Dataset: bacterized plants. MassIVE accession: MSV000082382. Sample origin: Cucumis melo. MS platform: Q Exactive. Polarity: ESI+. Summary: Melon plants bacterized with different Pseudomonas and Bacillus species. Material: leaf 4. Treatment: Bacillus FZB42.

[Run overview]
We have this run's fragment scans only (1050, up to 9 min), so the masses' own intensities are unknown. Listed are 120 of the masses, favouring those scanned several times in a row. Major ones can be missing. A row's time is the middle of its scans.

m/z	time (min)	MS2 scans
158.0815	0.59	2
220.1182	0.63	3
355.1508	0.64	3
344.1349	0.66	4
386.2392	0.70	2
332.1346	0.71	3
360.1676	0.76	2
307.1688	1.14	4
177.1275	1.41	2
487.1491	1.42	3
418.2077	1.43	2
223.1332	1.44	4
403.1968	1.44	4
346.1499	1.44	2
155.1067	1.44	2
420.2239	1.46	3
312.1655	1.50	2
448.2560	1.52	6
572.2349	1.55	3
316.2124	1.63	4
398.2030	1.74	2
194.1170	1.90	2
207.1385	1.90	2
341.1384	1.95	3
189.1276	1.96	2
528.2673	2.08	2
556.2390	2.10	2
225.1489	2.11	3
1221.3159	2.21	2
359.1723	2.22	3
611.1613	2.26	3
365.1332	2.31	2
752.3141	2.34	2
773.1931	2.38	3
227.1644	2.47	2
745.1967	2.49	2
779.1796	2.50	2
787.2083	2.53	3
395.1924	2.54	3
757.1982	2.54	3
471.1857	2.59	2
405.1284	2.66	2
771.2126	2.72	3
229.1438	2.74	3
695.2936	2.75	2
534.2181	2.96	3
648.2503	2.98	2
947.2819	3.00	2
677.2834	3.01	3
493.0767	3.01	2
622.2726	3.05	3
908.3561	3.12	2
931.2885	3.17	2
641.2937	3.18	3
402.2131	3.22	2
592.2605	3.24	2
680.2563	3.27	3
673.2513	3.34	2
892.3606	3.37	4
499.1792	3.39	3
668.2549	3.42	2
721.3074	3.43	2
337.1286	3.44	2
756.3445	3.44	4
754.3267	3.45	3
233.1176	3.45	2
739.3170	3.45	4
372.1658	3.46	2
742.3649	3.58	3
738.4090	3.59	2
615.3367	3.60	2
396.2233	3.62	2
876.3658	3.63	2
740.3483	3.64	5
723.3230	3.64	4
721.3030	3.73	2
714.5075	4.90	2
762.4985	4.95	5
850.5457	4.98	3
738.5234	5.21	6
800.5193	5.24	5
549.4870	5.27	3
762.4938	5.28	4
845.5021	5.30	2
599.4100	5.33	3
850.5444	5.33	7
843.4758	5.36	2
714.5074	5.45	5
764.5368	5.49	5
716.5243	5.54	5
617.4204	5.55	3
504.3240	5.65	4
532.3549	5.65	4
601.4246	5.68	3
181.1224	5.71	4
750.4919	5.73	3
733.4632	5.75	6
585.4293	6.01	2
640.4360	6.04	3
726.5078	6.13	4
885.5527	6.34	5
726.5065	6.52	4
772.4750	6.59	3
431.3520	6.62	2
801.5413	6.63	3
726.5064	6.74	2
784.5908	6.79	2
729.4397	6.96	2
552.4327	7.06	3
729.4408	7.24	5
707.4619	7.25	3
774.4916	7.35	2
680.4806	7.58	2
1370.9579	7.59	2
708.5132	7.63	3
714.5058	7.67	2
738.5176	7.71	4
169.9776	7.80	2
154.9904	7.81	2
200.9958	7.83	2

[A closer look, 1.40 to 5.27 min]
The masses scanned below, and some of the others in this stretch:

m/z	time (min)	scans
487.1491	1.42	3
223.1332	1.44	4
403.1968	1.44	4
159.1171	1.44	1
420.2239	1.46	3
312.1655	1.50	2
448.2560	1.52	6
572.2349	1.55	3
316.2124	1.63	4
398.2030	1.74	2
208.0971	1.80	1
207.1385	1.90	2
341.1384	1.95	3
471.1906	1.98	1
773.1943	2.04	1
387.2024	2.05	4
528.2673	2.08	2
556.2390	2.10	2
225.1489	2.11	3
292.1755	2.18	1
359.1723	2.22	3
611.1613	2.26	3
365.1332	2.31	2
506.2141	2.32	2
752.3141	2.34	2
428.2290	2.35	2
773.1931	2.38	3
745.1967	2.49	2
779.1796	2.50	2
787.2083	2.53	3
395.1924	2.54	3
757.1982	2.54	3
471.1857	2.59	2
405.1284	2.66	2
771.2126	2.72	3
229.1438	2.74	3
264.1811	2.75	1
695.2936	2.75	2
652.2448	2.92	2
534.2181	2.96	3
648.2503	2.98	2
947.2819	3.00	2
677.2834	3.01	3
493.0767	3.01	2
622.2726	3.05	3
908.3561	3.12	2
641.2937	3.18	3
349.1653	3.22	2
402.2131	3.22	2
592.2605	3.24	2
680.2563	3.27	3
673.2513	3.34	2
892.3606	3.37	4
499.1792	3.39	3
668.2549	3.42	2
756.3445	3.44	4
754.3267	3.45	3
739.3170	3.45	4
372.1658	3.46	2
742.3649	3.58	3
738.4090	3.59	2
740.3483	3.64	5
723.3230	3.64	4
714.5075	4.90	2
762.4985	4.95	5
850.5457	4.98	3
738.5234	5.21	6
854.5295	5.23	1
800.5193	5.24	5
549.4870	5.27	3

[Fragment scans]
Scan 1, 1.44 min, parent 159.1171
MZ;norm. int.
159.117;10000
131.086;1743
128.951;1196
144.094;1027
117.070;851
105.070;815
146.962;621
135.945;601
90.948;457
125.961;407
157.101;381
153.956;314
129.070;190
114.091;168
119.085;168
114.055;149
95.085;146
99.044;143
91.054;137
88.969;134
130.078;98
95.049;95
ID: Ion formula probably C12H15+.
Peaks: m/z 159.117 C12H15+ precursor; m/z 144.094 C11H12+•; m/z 131.086 C10H11+; m/z 129.070 C10H9+; m/z 119.085 C9H11+; m/z 117.070 C9H9+; m/z 105.070 C8H9+; m/z 95.085 C7H11+; m/z 91.054 C7H7+

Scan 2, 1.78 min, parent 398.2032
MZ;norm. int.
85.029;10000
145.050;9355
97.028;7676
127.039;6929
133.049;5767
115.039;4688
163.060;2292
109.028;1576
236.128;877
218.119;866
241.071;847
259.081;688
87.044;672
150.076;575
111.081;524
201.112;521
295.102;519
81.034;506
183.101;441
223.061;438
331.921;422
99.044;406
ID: [M+NH4]+ of C16H28O10; a weak lead is C=C(C)CCOC1OC(COC2OCC(O)C(O)C2O)C(O)C(O)C1O or something close to it.
Possible structures for C16H28O10 [M+NH4]+ (probability): C=C(C)CCOC1OC(COC2OCC(O)C(O)C2O)C(O)C(O)C1O, p=8%; C=C(C)CCOC1OC(COC2OC(CO)C(O)C2O)C(O)C(O)C1O, p=5%; CCC=CCOC1OC(COC2OCC(O)C(O)C2O)C(O)C(O)C1O, p=5%; none of these, p=82%
Peaks: m/z 295.102 C11H19O9+; m/z 236.128 C13H18NO3+; m/z 218.119 C13H16NO2+; m/z 201.112 C10H17O4+; m/z 183.101 C10H15O3+; m/z 163.060 C6H11O5+; m/z 150.076 C5H12NO4+; m/z 145.050 C6H9O4+; m/z 133.049 C5H9O4+; m/z 127.039 C6H7O3+; m/z 115.039 C5H7O3+; m/z 111.081 C7H11O+; m/z 109.028 C6H5O2+; m/z 99.044 C5H7O2+; m/z 97.028 C5H5O2+; m/z 87.044 C4H7O2+; m/z 85.029 C4H5O2+; m/z 81.034 C5H5O+

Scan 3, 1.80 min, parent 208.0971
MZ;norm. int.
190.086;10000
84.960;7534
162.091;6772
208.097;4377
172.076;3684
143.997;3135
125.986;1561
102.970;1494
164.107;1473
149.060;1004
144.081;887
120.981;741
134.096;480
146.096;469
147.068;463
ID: Ion formula C11H14NO3+; adduct and structure open. A better scan would help confirm this.
Peaks: m/z 208.097 C11H14NO3+ precursor; m/z 190.086 C11H12NO2+; m/z 172.076 C11H10NO+; m/z 164.107 C10H14NO+; m/z 162.091 C10H12NO+; m/z 149.060 C9H9O2+; m/z 146.096 C10H12N+; m/z 144.081 C10H10N+; m/z 134.096 C9H12N+

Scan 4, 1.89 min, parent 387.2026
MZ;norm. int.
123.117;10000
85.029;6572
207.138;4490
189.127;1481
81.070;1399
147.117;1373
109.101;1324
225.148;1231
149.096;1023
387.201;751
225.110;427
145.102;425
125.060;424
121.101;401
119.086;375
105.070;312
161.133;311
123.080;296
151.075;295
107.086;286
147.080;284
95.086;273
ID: C19H31O8+; most likely C19H30O8 as [M+H]+. No structure assigned. Likely class: Prenol lipids.
Possible structures for C19H30O8 [M+H]+ (probability): CC(=O)C=C(O)C1=C(C)CC(OC2OC(CO)C(O)C(O)C2O)CC1(C)C, p=32%; CC(=O)C=CC12OC1(C)CC(OC1OC(CO)C(O)C(O)C1O)CC2(C)C, p=11%; Citroside A, CC(=O)C=C=C1C(C)(C)CC(O)CC1(C)OC1OC(CO)C(O)C(O)C1O, p=4%; none of these, p=53%
Peaks: m/z 387.201 C19H31O8+ precursor; m/z 225.148 C13H21O3+; m/z 207.138 C13H19O2+; m/z 189.127 C13H17O+; m/z 149.096 C10H13O+; m/z 147.117 C11H15+; m/z 145.102 C11H13+; m/z 125.060 C7H9O2+; m/z 123.117 C9H15+; m/z 121.101 C9H13+; m/z 109.101 C8H13+; m/z 85.029 C4H5O2+; m/z 81.070 C6H9+

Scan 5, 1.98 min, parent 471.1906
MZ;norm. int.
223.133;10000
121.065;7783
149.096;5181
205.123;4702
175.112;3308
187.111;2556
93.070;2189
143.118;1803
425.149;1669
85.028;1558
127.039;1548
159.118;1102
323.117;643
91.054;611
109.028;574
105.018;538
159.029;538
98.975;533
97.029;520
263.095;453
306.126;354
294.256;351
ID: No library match. Ranked ion formulas (unconfirmed): C21H32N2O8P+ 0.12. Losses from the precursor: C2H6O to 425.149. Fragments with one fitting formula: 149.096 C10H13O+, 127.039 C6H7O3+, 121.065 C8H9O+, 105.018 C3H5O4+, 97.029 C5H5O2+, 93.070 C7H9+, 91.054 C7H7+, 85.028 C4H5O2+.

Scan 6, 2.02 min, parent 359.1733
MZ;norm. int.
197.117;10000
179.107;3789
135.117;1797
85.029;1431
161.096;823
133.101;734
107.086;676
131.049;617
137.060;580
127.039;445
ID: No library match. No confident formula. Fragments with one fitting formula: 135.117 C10H15+, 133.101 C10H13+, 107.086 C8H11+, 85.029 C4H5O2+.

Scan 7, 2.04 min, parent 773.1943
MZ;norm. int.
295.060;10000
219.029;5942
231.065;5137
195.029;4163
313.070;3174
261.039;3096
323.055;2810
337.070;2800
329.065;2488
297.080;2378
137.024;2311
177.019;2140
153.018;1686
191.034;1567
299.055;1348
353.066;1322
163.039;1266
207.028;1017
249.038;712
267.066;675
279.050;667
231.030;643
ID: C36H37O19+; most likely C36H36O19 as [M+H]+. No structure assigned.
Peaks: m/z 353.066 C19H13O7+; m/z 337.070 C19H13O6+; m/z 329.065 C17H13O7+; m/z 323.055 C18H11O6+; m/z 313.070 C17H13O6+; m/z 299.055 C16H11O6+; m/z 295.060 C17H11O5+; m/z 279.050 C13H11O7+; m/z 267.066 C16H11O4+; m/z 261.039 C13H9O6+; m/z 231.065 C13H11O4+; m/z 231.030 C12H7O5+; m/z 219.029 C11H7O5+; m/z 207.028 C10H7O5+; m/z 195.029 C9H7O5+; m/z 191.034 C10H7O4+; m/z 177.019 C9H5O4+; m/z 163.039 C9H7O3+; m/z 153.018 C7H5O4+; m/z 137.024 C7H5O3+

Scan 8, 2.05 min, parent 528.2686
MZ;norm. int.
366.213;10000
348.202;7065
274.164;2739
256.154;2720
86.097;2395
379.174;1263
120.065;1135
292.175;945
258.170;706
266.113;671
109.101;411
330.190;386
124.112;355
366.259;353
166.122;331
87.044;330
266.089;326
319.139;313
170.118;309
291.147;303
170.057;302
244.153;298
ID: C22H42NO13+; most likely C22H41NO13 as [M+H]+. No structure assigned.
Peaks: m/z 379.174 C20H27O7+; m/z 366.213 C16H32NO8+; m/z 348.202 C16H30NO7+; m/z 292.175 C13H26NO6+; m/z 274.164 C13H24NO5+; m/z 258.170 C13H24NO4+; m/z 256.154 C13H22NO4+; m/z 120.065 C4H10NO3+; m/z 109.101 C8H13+; m/z 86.097 C5H12N+

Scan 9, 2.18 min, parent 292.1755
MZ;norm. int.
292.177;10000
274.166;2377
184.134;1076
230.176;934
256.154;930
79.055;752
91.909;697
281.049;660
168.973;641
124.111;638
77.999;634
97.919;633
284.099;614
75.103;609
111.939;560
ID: Ion formula probably C13H26NO6+.
Possible structures for C13H25NO6 [M+H]+ (probability): OCC1(O)CC(NC2CCCCC2O)C(O)C(O)C1O, p=11%; none of these, p=89%
Peaks: m/z 292.177 C13H26NO6+ precursor; m/z 274.166 C13H24NO5+; m/z 256.154 C13H22NO4+; m/z 230.176 C12H24NO3+; m/z 184.134 C10H18NO2+; m/z 124.111 C8H14N+; m/z 79.055 C6H7+

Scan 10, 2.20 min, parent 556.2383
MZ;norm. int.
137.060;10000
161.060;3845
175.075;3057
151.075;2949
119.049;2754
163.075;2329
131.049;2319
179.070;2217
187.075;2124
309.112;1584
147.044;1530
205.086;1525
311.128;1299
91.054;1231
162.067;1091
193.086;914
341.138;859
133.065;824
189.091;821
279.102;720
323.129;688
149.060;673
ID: [M+NH4]+ of C26H34O12; a weak lead is COc1cc(C(OC2OC(CO)C(O)C(O)C2O)C(CO)Oc2ccc(C=CCO)cc2OC)ccc1O or something close to it.
Peaks: m/z 279.102 C18H15O3+; m/z 205.086 C12H13O3+; m/z 193.086 C11H13O3+; m/z 189.091 C12H13O2+; m/z 187.075 C12H11O2+; m/z 179.070 C10H11O3+; m/z 175.075 C11H11O2+; m/z 163.075 C10H11O2+; m/z 162.067 C10H10O2+•; m/z 161.060 C10H9O2+; m/z 151.075 C9H11O2+; m/z 149.060 C9H9O2+; m/z 147.044 C9H7O2+; m/z 137.060 C8H9O2+; m/z 133.065 C9H9O+; m/z 131.049 C9H7O+; m/z 119.049 C8H7O+; m/z 91.054 C7H7+

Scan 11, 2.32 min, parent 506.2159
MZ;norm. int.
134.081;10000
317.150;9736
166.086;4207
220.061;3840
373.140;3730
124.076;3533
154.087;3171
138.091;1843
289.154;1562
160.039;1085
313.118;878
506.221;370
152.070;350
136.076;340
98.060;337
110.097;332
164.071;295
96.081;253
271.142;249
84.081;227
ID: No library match. No confident formula. Fragments with one fitting formula: 154.087 C8H12NO2+, 134.081 C5H12NO3+, 124.076 C7H10NO+.

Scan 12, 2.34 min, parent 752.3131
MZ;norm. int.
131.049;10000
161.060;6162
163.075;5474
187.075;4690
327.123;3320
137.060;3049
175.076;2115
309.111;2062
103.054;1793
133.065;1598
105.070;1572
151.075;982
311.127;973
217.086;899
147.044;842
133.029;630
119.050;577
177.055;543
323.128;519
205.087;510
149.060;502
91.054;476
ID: C36H50NO16+; most likely C36H46O16 as [M+NH4]+. No structure assigned. Likely class: Lignan glycosides.
Peaks: m/z 327.123 C19H19O5+; m/z 323.128 C20H19O4+; m/z 311.127 C19H19O4+; m/z 309.111 C19H17O4+; m/z 217.086 C13H13O3+; m/z 205.087 C12H13O3+; m/z 187.075 C12H11O2+; m/z 177.055 C10H9O3+; m/z 175.076 C11H11O2+; m/z 163.075 C10H11O2+; m/z 161.060 C10H9O2+; m/z 151.075 C9H11O2+; m/z 149.060 C9H9O2+; m/z 147.044 C9H7O2+; m/z 137.060 C8H9O2+; m/z 133.065 C9H9O+; m/z 133.029 C8H5O2+; m/z 131.049 C9H7O+; m/z 119.050 C8H7O+; m/z 105.070 C8H9+; m/z 103.054 C8H7+; m/z 91.054 C7H7+

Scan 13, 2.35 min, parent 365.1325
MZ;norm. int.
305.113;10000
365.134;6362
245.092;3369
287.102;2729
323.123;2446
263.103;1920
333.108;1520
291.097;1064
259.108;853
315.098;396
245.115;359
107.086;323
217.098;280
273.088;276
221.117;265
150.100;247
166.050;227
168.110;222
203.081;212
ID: Ion formula probably C17H21N2O7+. A better scan would help confirm this.
Peaks: m/z 365.134 C17H21N2O7+ precursor; m/z 333.108 C16H17N2O6+; m/z 323.123 C15H19N2O6+; m/z 305.113 C15H17N2O5+; m/z 291.097 C14H15N2O5+; m/z 287.102 C15H15N2O4+; m/z 263.103 C13H15N2O4+; m/z 259.108 C14H15N2O3+; m/z 245.092 C13H13N2O3+

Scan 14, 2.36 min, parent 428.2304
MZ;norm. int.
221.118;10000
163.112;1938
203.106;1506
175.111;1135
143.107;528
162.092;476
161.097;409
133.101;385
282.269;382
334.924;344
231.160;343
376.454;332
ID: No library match. Ranked ion formulas (unconfirmed): C21H34NO8+ 0.08. Fragments with one fitting formula: 163.112 C11H15O+.

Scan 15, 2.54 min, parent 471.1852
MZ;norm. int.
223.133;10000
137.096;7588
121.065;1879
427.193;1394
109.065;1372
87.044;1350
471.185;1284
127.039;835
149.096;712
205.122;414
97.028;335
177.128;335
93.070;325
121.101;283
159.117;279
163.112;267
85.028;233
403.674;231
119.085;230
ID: Ion formula probably C22H31O11+.
Peaks: m/z 471.185 C22H31O11+ precursor; m/z 223.133 C13H19O3+; m/z 205.122 C13H17O2+; m/z 149.096 C10H13O+; m/z 137.096 C9H13O+; m/z 127.039 C6H7O3+; m/z 121.065 C8H9O+; m/z 109.065 C7H9O+; m/z 87.044 C4H7O2+

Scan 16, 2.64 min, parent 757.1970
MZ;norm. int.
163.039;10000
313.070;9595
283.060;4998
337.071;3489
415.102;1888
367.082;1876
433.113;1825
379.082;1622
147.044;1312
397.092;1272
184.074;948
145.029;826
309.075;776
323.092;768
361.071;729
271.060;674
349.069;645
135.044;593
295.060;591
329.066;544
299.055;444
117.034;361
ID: [M+H]+ of C36H36O18; a weak lead is O=C(C=Cc1ccc(O)c(O)c1)OCC1OC(OC2C(c3c(O)cc4oc(-c5ccc(O)cc5)cc(=O)c4c3O)OC(CO)C(O)C2O)C(O)C(O)C1O or something close to it. Likely class: Flavonoids.
Possible structures for C36H36O18 [M+H]+ (probability): O=C(C=Cc1ccc(O)c(O)c1)OCC1OC(OC2C(c3c(O)cc4oc(-c5ccc(O)cc5)cc(=O)c4c3O)OC(CO)C(O)C2O)C(O)C(O)C1O, p=23%; Isovitexin 7-O-(6'''-caffeoyl)-glucopyranoside, O=C(C=Cc1ccc(O)c(O)c1)OCC1OC(Oc2cc3oc(-c4ccc(O)cc4)cc(=O)c3c(O)c2C2OC(CO)C(O)C(O)C2O)C(O)C(O)C1O, p=8%; none of these, p=69%
Peaks: m/z 433.113 C21H21O10+; m/z 415.102 C21H19O9+; m/z 397.092 C21H17O8+; m/z 379.082 C21H15O7+; m/z 367.082 C20H15O7+; m/z 361.071 C21H13O6+; m/z 337.071 C19H13O6+; m/z 329.066 C17H13O7+; m/z 323.092 C19H15O5+; m/z 313.070 C17H13O6+; m/z 309.075 C18H13O5+; m/z 299.055 C16H11O6+; m/z 295.060 C17H11O5+; m/z 283.060 C16H11O5+; m/z 271.060 C15H11O5+; m/z 163.039 C9H7O3+; m/z 147.044 C9H7O2+; m/z 145.029 C9H5O2+; m/z 135.044 C8H7O2+

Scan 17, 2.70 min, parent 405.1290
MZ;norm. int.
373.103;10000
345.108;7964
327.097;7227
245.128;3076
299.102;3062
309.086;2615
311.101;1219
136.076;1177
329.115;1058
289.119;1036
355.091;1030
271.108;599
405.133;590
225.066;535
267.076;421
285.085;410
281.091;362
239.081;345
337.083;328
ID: C19H21N2O8+; most likely C19H20N2O8 as [M+H]+. No structure assigned.
Peaks: m/z 405.133 C19H21N2O8+ precursor; m/z 373.103 C18H17N2O7+; m/z 355.091 C18H15N2O6+; m/z 345.108 C17H17N2O6+; m/z 329.115 C17H17N2O5+; m/z 327.097 C17H15N2O5+; m/z 311.101 C17H15N2O4+; m/z 309.086 C17H13N2O4+; m/z 299.102 C16H15N2O4+; m/z 289.119 C15H17N2O4+; m/z 271.108 C15H15N2O3+; m/z 267.076 C15H11N2O3+; m/z 245.128 C14H17N2O2+; m/z 225.066 C13H9N2O2+; m/z 136.076 C8H10NO+

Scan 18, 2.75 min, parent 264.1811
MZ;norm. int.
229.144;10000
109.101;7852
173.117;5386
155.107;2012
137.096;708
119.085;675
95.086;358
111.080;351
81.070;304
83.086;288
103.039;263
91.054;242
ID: Tentatively the lipid MG 9:1;O (C12H22O5, [M+NH4]+).
Peaks: m/z 229.144 C12H21O4+; m/z 173.117 C9H17O3+; m/z 155.107 C9H15O2+; m/z 137.096 C9H13O+; m/z 119.085 C9H11+; m/z 109.101 C8H13+

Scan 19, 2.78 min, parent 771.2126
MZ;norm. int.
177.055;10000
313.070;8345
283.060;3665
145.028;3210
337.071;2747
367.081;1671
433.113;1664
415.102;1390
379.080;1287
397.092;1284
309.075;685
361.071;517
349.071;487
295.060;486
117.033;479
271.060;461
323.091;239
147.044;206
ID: Ion formula probably C37H39O18+. A better scan would help confirm this.
Peaks: m/z 433.113 C21H21O10+; m/z 415.102 C21H19O9+; m/z 397.092 C21H17O8+; m/z 379.080 C21H15O7+; m/z 367.081 C20H15O7+; m/z 361.071 C21H13O6+; m/z 349.071 C20H13O6+; m/z 337.071 C19H13O6+; m/z 313.070 C17H13O6+; m/z 309.075 C18H13O5+; m/z 295.060 C17H11O5+; m/z 283.060 C16H11O5+; m/z 271.060 C15H11O5+; m/z 177.055 C10H9O3+; m/z 145.028 C9H5O2+; m/z 117.033 C8H5O+

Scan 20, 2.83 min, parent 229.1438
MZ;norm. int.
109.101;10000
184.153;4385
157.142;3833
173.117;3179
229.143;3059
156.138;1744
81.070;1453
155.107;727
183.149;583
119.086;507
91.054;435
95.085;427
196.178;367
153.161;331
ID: Comes out with scan 18, and together they fit one molecule, C12H22O5, as [M+NH4]+ there and [M+H-H2O]+ here. That would make the ion C12H21O4+.
Peaks: m/z 229.143 C12H21O4+ precursor; m/z 173.117 C9H17O3+; m/z 155.107 C9H15O2+; m/z 119.086 C9H11+; m/z 109.101 C8H13+; m/z 95.085 C7H11+; m/z 91.054 C7H7+; m/z 81.070 C6H9+

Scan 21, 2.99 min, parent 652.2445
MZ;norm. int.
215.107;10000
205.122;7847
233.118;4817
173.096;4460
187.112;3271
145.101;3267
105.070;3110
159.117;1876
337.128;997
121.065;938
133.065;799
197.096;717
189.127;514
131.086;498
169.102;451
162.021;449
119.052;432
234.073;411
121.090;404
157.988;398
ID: C27H42NO17+; most likely C27H38O17 as [M+NH4]+. No structure assigned.
Peaks: m/z 337.128 C17H21O7+; m/z 233.118 C14H17O3+; m/z 215.107 C14H15O2+; m/z 205.122 C13H17O2+; m/z 197.096 C14H13O+; m/z 189.127 C13H17O+; m/z 187.112 C13H15O+; m/z 173.096 C12H13O+; m/z 169.102 C13H13+; m/z 159.117 C12H15+; m/z 145.101 C11H13+; m/z 133.065 C9H9O+; m/z 131.086 C10H11+; m/z 121.065 C8H9O+; m/z 105.070 C8H9+

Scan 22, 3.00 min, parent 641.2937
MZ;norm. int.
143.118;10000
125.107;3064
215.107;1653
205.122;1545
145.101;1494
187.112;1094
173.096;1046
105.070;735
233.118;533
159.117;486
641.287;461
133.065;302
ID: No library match. Ranked ion formulas (unconfirmed): C30H45N2O13+ 0.14. Fragments with one fitting formula: 145.101 C11H13+, 143.118 C7H15N2O+, 125.107 C7H13N2+, 105.070 C8H9+.

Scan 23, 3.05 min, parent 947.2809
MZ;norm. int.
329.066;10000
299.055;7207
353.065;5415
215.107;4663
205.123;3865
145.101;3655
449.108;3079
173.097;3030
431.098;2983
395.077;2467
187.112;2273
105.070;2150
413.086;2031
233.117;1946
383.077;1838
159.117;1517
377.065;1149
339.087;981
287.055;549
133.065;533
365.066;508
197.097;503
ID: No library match. No confident formula. Fragments with one fitting formula: 159.117 C12H15+, 145.101 C11H13+, 105.070 C8H9+.

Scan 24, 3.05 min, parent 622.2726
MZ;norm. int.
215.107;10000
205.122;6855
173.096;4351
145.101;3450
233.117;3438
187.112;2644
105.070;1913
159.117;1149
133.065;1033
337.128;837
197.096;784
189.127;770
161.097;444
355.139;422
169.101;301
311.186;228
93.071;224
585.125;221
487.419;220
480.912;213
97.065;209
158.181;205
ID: Ion formula probably C27H44NO15+.
Peaks: m/z 355.139 C17H23O8+; m/z 337.128 C17H21O7+; m/z 233.117 C14H17O3+; m/z 215.107 C14H15O2+; m/z 205.122 C13H17O2+; m/z 197.096 C14H13O+; m/z 189.127 C13H17O+; m/z 187.112 C13H15O+; m/z 173.096 C12H13O+; m/z 161.097 C11H13O+; m/z 159.117 C12H15+; m/z 145.101 C11H13+; m/z 133.065 C9H9O+; m/z 105.070 C8H9+

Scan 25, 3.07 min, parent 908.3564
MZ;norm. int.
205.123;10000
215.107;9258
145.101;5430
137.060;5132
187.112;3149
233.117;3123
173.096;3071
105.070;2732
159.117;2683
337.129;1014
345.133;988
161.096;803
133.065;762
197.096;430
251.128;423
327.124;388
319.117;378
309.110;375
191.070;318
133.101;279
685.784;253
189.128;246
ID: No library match. No confident formula. Fragments with one fitting formula: 159.117 C12H15+, 145.101 C11H13+, 105.070 C8H9+.

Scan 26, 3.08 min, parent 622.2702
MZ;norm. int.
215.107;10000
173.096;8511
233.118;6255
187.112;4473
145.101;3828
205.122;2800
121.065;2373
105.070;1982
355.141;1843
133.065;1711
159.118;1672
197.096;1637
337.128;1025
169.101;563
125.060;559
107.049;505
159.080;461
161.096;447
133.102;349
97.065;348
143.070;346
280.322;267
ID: Ion formula probably C27H44NO15+.
Peaks: m/z 337.128 C17H21O7+; m/z 233.118 C14H17O3+; m/z 215.107 C14H15O2+; m/z 205.122 C13H17O2+; m/z 197.096 C14H13O+; m/z 187.112 C13H15O+; m/z 173.096 C12H13O+; m/z 169.101 C13H13+; m/z 161.096 C11H13O+; m/z 159.118 C12H15+; m/z 159.080 C11H11O+; m/z 145.101 C11H13+; m/z 133.065 C9H9O+; m/z 125.060 C7H9O2+; m/z 121.065 C8H9O+; m/z 107.049 C7H7O+; m/z 105.070 C8H9+

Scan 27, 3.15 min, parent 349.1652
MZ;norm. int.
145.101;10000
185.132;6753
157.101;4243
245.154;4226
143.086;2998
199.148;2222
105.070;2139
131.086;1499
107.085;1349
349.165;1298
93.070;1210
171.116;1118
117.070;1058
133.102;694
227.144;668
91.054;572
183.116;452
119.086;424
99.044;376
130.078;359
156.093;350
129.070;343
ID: Ion formula probably C19H25O6+.
Peaks: m/z 349.165 C19H25O6+ precursor; m/z 245.154 C16H21O2+; m/z 227.144 C16H19O+; m/z 199.148 C15H19+; m/z 185.132 C14H17+; m/z 183.116 C14H15+; m/z 171.116 C13H15+; m/z 157.101 C12H13+; m/z 145.101 C11H13+; m/z 143.086 C11H11+; m/z 133.102 C10H13+; m/z 131.086 C10H11+; m/z 119.086 C9H11+; m/z 117.070 C9H9+; m/z 107.085 C8H11+; m/z 105.070 C8H9+; m/z 93.070 C7H9+; m/z 91.054 C7H7+

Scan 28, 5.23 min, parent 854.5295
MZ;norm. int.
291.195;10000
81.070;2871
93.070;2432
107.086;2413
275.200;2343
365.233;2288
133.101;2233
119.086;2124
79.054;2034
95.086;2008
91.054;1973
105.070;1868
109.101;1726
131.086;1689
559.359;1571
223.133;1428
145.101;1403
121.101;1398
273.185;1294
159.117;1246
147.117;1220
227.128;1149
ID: Ion formula probably C45H76NO14+. This ion alone may not settle the call.
Peaks: m/z 365.233 C21H33O5+; m/z 291.195 C18H27O3+; m/z 275.200 C18H27O2+; m/z 273.185 C18H25O2+; m/z 227.128 C12H19O4+; m/z 223.133 C13H19O3+; m/z 159.117 C12H15+; m/z 147.117 C11H15+; m/z 145.101 C11H13+; m/z 133.101 C10H13+; m/z 131.086 C10H11+; m/z 121.101 C9H13+; m/z 119.086 C9H11+; m/z 109.101 C8H13+; m/z 107.086 C8H11+; m/z 105.070 C8H9+; m/z 95.086 C7H11+; m/z 93.070 C7H9+; m/z 91.054 C7H7+; m/z 81.070 C6H9+; m/z 79.054 C6H7+

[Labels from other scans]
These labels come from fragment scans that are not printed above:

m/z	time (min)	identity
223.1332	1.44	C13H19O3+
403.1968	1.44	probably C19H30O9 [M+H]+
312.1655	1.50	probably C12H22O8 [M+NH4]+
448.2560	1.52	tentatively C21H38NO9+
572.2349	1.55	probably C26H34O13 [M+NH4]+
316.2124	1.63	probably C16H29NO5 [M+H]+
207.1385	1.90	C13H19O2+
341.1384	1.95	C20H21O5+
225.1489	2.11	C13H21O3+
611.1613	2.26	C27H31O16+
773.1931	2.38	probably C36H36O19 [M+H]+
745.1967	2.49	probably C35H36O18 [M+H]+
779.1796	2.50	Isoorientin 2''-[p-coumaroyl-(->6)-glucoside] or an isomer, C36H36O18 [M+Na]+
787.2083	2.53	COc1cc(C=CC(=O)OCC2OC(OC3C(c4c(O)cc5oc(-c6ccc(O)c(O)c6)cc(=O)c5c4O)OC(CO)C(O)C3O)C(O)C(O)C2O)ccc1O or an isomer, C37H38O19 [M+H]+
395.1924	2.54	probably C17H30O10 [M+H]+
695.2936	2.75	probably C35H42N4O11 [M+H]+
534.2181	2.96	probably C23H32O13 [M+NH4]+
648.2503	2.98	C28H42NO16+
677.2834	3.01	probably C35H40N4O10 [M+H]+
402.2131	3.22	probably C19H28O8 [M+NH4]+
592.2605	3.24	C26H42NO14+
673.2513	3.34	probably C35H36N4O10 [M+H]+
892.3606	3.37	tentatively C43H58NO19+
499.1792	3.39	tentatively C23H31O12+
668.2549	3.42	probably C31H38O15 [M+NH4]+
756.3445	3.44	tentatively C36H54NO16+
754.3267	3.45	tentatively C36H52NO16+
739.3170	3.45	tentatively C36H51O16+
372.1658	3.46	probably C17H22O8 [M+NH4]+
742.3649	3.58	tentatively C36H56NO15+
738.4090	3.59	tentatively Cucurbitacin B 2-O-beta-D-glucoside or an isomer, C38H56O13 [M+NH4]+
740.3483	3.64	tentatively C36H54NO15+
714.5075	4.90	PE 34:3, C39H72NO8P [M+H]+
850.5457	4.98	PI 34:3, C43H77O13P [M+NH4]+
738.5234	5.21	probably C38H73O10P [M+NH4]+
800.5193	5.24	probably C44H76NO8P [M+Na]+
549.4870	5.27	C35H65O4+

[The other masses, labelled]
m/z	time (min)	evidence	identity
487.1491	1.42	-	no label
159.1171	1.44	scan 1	tentatively C12H15+
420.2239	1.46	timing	probably [M+NH4]+ of the molecule that gives 403.1968 (C19H30O9)
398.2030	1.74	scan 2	tentatively C=C(C)CCOC1OC(COC2OCC(O)C(O)C2O)C(O)C(O)C1O or an isomer, C16H28O10 [M+NH4]+
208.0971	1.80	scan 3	probably C11H14NO3+
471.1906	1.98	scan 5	no label
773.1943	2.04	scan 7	probably C36H36O19 [M+H]+
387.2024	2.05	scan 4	probably C19H30O8 [M+H]+
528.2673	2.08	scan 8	probably C22H41NO13 [M+H]+
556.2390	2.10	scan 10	tentatively COc1cc(C(OC2OC(CO)C(O)C(O)C2O)C(CO)Oc2ccc(C=CCO)cc2OC)ccc1O or an isomer, C26H34O12 [M+NH4]+
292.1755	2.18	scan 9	tentatively C13H26NO6+
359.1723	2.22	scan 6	no label
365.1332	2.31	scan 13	tentatively C17H21N2O7+
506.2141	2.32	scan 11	no label
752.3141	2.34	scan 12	probably C36H46O16 [M+NH4]+
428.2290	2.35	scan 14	no label
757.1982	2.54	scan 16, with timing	tentatively O=C(C=Cc1ccc(O)c(O)c1)OCC1OC(OC2C(c3c(O)cc4oc(-c5ccc(O)cc5)cc(=O)c4c3O)OC(CO)C(O)C2O)C(O)C(O)C1O or an isomer, C36H36O18 [M+H]+, though it may just be [M+H]+ of the molecule that gives 779.1796 (C36H36O18)
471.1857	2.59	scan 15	tentatively C22H31O11+
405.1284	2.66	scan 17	probably C19H20N2O8 [M+H]+
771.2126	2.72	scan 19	tentatively C37H39O18+
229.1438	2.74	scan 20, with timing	probably [M+H-H2O]+ of the molecule that gives 264.1811 (tentatively MG 9:1;O)
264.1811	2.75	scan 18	tentatively MG 9:1;O, C12H22O5 [M+NH4]+
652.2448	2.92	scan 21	probably C27H38O17 [M+NH4]+
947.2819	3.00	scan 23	no label
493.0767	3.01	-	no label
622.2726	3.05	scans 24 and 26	tentatively C27H44NO15+
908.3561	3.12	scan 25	no label
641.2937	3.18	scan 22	no label
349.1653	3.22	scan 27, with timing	probably [M+H-2H2O]+ of the molecule that gives 402.2131 (C19H28O8)
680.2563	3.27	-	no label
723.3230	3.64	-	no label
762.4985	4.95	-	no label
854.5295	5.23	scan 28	tentatively C45H76NO14+

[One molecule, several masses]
- At 1.44 min, 2 masses probably come from one molecule, C19H30O9: 403.1968 [M+H]+ and 420.2239 [M+NH4]+.
- At 2.75 min, 2 masses probably come from one molecule, tentatively MG 9:1;O (C12H22O5): 264.1811 [M+NH4]+ and 229.1438 [M+H-H2O]+.
- At 3.22 min, 2 masses probably come from one molecule, C19H28O8: 402.2131 [M+NH4]+ and 349.1653 [M+H-2H2O]+.